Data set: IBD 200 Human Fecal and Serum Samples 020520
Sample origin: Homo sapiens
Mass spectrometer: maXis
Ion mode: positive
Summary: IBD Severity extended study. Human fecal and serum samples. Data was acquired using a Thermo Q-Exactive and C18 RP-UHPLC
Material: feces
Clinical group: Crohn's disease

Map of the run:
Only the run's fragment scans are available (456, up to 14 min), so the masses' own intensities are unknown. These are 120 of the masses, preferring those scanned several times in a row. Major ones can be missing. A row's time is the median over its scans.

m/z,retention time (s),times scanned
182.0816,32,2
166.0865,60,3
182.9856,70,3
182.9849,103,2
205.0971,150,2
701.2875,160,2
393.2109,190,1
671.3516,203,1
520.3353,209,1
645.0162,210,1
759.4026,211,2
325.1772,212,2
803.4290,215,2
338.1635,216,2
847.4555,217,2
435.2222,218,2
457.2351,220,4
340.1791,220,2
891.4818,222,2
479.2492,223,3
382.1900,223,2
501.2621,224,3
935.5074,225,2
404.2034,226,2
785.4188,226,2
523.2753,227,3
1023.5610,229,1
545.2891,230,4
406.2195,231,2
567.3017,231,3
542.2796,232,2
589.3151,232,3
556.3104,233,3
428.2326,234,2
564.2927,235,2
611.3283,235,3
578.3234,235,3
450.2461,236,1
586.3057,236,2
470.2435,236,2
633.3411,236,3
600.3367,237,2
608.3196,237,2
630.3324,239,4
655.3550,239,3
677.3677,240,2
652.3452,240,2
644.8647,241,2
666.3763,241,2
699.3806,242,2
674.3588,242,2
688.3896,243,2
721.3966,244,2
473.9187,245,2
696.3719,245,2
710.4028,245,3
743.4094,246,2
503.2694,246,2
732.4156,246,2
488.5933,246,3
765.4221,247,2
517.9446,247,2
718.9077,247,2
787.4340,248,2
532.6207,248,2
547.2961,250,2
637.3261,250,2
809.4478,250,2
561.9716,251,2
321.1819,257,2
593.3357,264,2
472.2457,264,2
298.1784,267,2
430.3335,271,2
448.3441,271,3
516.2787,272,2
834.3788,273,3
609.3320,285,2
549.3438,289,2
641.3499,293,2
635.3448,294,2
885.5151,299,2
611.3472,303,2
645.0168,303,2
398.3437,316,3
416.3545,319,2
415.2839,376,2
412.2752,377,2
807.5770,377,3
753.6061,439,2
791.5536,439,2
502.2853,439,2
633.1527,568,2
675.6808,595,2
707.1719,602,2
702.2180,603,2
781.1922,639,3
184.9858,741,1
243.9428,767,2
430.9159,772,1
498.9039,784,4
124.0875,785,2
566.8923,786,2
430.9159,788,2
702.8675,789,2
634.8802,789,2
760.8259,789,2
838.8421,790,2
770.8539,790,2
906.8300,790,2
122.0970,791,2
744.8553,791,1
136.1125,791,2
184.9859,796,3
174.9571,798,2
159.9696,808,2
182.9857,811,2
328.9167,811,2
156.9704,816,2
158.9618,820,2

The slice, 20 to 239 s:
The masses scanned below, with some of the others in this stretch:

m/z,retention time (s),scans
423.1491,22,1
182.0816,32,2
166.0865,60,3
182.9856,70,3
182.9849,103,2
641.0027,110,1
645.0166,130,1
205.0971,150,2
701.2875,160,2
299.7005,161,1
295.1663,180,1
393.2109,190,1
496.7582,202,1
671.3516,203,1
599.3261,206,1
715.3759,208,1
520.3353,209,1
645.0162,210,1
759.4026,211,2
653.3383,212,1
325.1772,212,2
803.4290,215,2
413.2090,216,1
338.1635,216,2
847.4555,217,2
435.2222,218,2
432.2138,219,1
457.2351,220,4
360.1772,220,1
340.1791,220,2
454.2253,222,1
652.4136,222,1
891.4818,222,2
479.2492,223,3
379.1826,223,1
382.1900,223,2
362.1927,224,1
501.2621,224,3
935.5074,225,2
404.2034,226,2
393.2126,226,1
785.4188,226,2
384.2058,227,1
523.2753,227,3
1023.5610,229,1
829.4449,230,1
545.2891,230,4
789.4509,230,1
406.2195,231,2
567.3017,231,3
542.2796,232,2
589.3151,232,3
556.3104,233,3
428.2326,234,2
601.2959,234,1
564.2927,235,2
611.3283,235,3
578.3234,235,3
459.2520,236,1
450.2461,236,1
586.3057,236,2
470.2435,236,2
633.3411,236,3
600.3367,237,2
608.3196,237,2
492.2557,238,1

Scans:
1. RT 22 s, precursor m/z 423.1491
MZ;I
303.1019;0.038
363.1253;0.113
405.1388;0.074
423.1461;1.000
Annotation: Precursor loses H2O to 405.1388, C2H4O2 to 363.1253. Likely formula C15H28O12 ([M+Na]+, ion C15H28NaO12+). A better scan would help confirm this.

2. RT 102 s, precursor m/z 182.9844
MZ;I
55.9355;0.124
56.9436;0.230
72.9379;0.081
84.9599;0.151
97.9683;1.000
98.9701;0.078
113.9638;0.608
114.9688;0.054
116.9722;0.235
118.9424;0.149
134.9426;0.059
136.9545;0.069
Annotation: Reads as inorganic or metal-containing ion.

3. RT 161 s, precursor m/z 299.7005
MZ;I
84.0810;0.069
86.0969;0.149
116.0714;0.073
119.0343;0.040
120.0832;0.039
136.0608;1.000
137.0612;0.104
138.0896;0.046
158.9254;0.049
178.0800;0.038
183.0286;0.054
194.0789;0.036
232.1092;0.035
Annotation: Low-mass fragments fit 86.0969 C5H12N+, 84.0810 C5H10N+.

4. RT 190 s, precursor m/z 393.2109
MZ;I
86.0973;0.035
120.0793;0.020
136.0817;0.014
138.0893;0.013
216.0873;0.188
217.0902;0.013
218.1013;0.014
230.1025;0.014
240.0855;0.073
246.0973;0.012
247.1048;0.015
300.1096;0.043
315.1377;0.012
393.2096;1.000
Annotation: Likely formula C19H28N4O5 ([M+H]+, ion C19H29N4O5+). Class: Polypeptides. A better scan would help confirm this.

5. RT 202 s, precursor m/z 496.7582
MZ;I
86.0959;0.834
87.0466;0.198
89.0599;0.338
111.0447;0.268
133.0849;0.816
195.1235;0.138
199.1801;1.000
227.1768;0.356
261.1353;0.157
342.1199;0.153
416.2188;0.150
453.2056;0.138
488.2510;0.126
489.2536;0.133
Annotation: Low-mass fragments fit 89.0599 C4H9O2+, 86.0959 C5H12N+.

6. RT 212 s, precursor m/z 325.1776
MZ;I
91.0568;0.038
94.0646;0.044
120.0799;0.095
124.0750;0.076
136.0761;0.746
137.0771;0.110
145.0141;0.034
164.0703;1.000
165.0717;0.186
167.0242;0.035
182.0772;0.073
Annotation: Ion formula probably C16H25N2O5+. The call may need more than this one scan.

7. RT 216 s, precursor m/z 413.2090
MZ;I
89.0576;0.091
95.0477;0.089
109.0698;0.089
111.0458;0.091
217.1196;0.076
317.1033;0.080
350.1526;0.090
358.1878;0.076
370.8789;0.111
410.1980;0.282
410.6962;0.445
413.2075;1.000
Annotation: Ion formula probably C23H29N2O5+. This ion alone may not settle the call.

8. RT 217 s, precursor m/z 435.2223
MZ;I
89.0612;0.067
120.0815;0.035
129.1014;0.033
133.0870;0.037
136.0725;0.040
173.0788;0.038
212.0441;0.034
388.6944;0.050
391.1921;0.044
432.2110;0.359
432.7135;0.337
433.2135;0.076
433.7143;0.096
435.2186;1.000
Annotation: Low-mass fragments fit 89.0612 C4H9O2+.

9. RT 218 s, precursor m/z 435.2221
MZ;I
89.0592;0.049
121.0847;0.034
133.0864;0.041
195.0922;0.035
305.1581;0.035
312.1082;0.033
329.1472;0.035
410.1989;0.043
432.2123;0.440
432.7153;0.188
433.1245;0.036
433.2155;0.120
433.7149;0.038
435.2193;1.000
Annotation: Low-mass fragments fit 121.0847 C5H13O3+, 89.0592 C4H9O2+.

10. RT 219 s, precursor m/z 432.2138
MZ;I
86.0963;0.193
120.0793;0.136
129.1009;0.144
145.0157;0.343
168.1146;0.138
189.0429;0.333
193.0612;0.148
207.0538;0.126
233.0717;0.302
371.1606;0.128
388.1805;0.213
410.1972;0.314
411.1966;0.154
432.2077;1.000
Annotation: Likely N-acetylphenylalanine, CC(=O)NC(Cc1ccccc1)C(=O)O (C11H13NO3, [2M+NH4]+). This ion alone may not settle the call.

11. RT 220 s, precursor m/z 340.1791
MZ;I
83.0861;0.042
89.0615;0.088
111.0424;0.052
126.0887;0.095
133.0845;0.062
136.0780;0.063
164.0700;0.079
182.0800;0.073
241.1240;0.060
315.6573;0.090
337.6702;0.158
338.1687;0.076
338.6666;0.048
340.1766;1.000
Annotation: Low-mass fragments fit 89.0615 C4H9O2+, 83.0861 C6H11+.

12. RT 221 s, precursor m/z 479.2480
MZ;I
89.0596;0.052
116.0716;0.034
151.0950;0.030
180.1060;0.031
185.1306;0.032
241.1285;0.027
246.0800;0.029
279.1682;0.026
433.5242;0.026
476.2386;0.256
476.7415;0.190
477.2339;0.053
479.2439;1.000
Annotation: Low-mass fragments fit 116.0716 C5H10NO2+, 89.0596 C4H9O2+.

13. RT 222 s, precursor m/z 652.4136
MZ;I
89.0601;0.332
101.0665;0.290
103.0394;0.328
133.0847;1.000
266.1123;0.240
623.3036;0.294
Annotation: Likely HO-PEG14-OH, OCCOCCOCCOCCOCCOCCOCCOCCOCCOCCOCCOCCOCCOCCO (C28H58O15, [M+NH4]+).
Possible structures for C28H58O15 [M+NH4]+ (probability): 79% HO-PEG14-OH, OCCOCCOCCOCCOCCOCCOCCOCCOCCOCCOCCOCCOCCOCCO; 21% something else

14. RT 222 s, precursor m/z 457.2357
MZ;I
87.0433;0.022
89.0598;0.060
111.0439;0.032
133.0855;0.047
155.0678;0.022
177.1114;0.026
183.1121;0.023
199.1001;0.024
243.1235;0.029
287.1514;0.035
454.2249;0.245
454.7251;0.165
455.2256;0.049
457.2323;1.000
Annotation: Low-mass fragments fit 89.0598 C4H9O2+, 87.0433 C4H7O2+.

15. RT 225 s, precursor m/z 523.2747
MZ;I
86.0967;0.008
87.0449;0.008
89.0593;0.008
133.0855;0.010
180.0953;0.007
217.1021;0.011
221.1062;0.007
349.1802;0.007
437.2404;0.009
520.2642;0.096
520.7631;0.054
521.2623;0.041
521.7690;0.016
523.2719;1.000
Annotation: Low-mass fragments fit 89.0593 C4H9O2+, 87.0449 C4H7O2+, 86.0967 C5H12N+.

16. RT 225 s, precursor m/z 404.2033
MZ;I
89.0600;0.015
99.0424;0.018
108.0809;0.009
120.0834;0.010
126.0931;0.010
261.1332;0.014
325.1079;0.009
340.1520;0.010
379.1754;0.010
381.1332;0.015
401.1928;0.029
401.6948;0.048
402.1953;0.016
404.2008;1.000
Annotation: Low-mass fragments fit 126.0931 C7H12NO+, 89.0600 C4H9O2+.

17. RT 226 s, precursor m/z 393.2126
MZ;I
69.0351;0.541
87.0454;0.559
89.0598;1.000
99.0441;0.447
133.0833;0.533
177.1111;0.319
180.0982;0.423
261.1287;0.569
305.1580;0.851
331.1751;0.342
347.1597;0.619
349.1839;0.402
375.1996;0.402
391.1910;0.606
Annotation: Precursor loses H2O to 375.1996. Low-mass fragments fit 89.0598 C4H9O2+, 87.0454 C4H7O2+, 69.0351 C4H5O+. Tentative formulas, best first: C19H29N4O5+, score 0.12.

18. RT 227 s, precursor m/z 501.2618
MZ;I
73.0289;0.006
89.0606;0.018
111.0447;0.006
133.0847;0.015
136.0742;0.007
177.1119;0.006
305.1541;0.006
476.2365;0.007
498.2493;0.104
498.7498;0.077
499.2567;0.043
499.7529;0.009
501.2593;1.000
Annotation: Low-mass fragments fit 89.0606 C4H9O2+, 73.0289 C3H5O2+.

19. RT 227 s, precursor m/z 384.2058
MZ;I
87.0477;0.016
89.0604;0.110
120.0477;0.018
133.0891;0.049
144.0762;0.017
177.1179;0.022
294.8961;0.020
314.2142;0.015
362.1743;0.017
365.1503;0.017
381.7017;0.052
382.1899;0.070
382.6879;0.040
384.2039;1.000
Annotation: Ion formula probably C19H30NO7+. The call may need more than this one scan.

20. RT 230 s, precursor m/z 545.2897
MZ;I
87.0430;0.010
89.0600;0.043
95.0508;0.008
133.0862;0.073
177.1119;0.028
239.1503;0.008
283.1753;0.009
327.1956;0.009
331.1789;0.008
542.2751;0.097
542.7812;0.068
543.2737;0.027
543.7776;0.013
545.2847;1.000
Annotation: Low-mass fragments fit 95.0508 C6H7O+, 89.0600 C4H9O2+, 87.0430 C4H7O2+.

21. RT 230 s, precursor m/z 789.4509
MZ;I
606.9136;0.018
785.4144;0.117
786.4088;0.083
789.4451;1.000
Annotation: Ion formula probably C34H70NaO18+. A better scan would help confirm this.

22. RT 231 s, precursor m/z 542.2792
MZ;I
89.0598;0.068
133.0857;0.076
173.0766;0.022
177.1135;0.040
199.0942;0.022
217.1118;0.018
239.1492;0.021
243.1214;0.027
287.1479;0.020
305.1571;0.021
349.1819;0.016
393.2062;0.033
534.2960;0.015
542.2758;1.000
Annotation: Low-mass fragments fit 89.0598 C4H9O2+.

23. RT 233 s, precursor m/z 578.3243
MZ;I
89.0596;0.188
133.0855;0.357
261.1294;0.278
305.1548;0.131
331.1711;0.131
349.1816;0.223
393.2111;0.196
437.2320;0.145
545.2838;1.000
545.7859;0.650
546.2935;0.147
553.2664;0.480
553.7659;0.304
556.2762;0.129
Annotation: Precursor loses CH4O to 546.2935. Low-mass fragments fit 89.0596 C4H9O2+.

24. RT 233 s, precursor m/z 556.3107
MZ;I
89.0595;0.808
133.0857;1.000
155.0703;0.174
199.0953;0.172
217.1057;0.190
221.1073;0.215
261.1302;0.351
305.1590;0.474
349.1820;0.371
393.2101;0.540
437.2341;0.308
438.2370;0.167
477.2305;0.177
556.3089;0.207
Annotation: Low-mass fragments fit 89.0595 C4H9O2+.

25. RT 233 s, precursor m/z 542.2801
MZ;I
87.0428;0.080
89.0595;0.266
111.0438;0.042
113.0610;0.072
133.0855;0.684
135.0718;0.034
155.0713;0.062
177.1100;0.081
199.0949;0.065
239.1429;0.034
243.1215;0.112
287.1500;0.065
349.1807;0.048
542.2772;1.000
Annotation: Low-mass fragments fit 89.0595 C4H9O2+, 87.0428 C4H7O2+. Tentative formulas, best first: C27H44NO8S+, score 0.24.

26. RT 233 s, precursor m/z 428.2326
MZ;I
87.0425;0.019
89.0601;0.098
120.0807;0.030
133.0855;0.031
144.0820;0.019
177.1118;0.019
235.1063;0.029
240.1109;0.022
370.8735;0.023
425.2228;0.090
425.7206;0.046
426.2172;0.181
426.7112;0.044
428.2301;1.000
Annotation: Low-mass fragments fit 89.0601 C4H9O2+, 87.0425 C4H7O2+.

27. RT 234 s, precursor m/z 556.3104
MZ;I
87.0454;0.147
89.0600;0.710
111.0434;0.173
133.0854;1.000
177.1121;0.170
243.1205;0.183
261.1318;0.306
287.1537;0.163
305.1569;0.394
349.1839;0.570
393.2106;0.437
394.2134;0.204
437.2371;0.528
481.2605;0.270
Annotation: Low-mass fragments fit 89.0600 C4H9O2+, 87.0454 C4H7O2+.

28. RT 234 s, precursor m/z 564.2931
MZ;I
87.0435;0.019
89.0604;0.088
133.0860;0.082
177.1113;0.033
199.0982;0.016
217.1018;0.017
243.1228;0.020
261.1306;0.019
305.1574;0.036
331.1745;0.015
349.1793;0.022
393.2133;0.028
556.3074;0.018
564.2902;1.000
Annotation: Low-mass fragments fit 89.0604 C4H9O2+, 87.0435 C4H7O2+. Tentative formulas, best first: C26H47NO10P+, score 0.09.

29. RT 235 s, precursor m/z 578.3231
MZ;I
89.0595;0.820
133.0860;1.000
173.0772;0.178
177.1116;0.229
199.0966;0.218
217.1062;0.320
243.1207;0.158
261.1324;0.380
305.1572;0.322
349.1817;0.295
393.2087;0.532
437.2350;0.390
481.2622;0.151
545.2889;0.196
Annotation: Low-mass fragments fit 89.0595 C4H9O2+.

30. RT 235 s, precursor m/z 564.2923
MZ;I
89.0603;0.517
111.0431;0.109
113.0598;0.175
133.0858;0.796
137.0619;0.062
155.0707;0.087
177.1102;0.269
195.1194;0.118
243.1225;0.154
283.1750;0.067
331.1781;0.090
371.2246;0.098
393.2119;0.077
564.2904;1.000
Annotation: Low-mass fragments fit 89.0603 C4H9O2+.

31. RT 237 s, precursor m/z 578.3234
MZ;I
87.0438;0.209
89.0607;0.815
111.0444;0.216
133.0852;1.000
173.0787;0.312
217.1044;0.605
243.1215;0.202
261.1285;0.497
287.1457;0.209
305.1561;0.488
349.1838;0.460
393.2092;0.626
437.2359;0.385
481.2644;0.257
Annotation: Low-mass fragments fit 89.0607 C4H9O2+, 87.0438 C4H7O2+.

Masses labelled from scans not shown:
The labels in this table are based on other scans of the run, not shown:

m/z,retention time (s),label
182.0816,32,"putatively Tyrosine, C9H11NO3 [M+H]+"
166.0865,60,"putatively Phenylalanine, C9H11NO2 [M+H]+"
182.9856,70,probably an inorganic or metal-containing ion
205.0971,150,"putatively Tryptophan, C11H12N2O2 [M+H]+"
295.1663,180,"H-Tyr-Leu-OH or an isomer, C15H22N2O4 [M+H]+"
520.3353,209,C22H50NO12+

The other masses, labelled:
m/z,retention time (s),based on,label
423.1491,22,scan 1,probably C15H28O12 [M+Na]+
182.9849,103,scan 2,probably an inorganic or metal-containing ion
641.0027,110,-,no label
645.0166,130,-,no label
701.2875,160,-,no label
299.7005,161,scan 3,no label
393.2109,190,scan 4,probably C19H28N4O5 [M+H]+
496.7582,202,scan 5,no label
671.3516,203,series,"probably an ethoxylated polymer, one of a series 44.026 Da apart in neutral mass"
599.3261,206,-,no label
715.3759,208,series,"probably an ethoxylated polymer, one of a series 44.026 Da apart in neutral mass"
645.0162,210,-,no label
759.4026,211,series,"probably an ethoxylated polymer, one of a series 44.026 Da apart in neutral mass"
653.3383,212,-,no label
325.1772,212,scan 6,tentatively C16H25N2O5+
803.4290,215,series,"probably an ethoxylated polymer, one of a series 44.026 Da apart in neutral mass"
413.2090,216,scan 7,tentatively C23H29N2O5+
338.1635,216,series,"probably an ethoxylated polymer, one of a series 44.026 Da apart in neutral mass"
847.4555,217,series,"probably an ethoxylated polymer, one of a series 44.026 Da apart in neutral mass"
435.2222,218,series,"probably an ethoxylated polymer, one of a series 44.026 Da apart in neutral mass"
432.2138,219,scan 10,"likely N-acetylphenylalanine, C11H13NO3 [2M+NH4]+"
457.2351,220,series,"probably an ethoxylated polymer, one of a series 44.026 Da apart in neutral mass"
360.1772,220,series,"probably an ethoxylated polymer, one of a series 44.026 Da apart in neutral mass"
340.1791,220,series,"probably an ethoxylated polymer, one of a series 44.026 Da apart in neutral mass"
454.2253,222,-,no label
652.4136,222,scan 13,"likely HO-PEG14-OH, C28H58O15 [M+NH4]+, usually a lab contaminant"
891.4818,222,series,"probably an ethoxylated polymer, one of a series 44.026 Da apart in neutral mass"
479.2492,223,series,"probably an ethoxylated polymer, one of a series 44.026 Da apart in neutral mass"
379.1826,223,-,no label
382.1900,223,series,"probably an ethoxylated polymer, one of a series 44.026 Da apart in neutral mass"
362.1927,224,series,"probably an ethoxylated polymer, one of a series 44.026 Da apart in neutral mass"
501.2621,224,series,"probably an ethoxylated polymer, one of a series 44.026 Da apart in neutral mass"
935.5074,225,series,"probably an ethoxylated polymer, one of a series 44.026 Da apart in neutral mass"
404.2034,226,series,"probably an ethoxylated polymer, one of a series 44.026 Da apart in neutral mass"
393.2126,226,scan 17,no label
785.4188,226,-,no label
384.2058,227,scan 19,"tentatively C19H30NO7+, in a PEG-type series, so probably a contaminant"
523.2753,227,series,"probably an ethoxylated polymer, one of a series 44.026 Da apart in neutral mass"
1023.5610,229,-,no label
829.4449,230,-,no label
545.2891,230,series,"probably an ethoxylated polymer, one of a series 44.026 Da apart in neutral mass"
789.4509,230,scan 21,tentatively C34H70NaO18+
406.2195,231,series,"probably an ethoxylated polymer, one of a series 44.026 Da apart in neutral mass"
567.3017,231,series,"probably an ethoxylated polymer, one of a series 44.026 Da apart in neutral mass"
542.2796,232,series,"probably an ethoxylated polymer, one of a series 44.026 Da apart in neutral mass"
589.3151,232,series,"probably an ethoxylated polymer, one of a series 44.026 Da apart in neutral mass"
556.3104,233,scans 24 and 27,no label
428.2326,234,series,"probably an ethoxylated polymer, one of a series 44.026 Da apart in neutral mass"
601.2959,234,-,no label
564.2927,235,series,"probably an ethoxylated polymer, one of a series 44.026 Da apart in neutral mass"
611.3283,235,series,"probably an ethoxylated polymer, one of a series 44.026 Da apart in neutral mass"
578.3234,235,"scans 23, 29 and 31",no label
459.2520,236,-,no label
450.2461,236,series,"probably an ethoxylated polymer, one of a series 44.026 Da apart in neutral mass"
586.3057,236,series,"probably an ethoxylated polymer, one of a series 44.026 Da apart in neutral mass"
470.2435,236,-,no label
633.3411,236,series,"probably an ethoxylated polymer, one of a series 44.026 Da apart in neutral mass"
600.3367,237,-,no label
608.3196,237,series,"probably an ethoxylated polymer, one of a series 44.026 Da apart in neutral mass"
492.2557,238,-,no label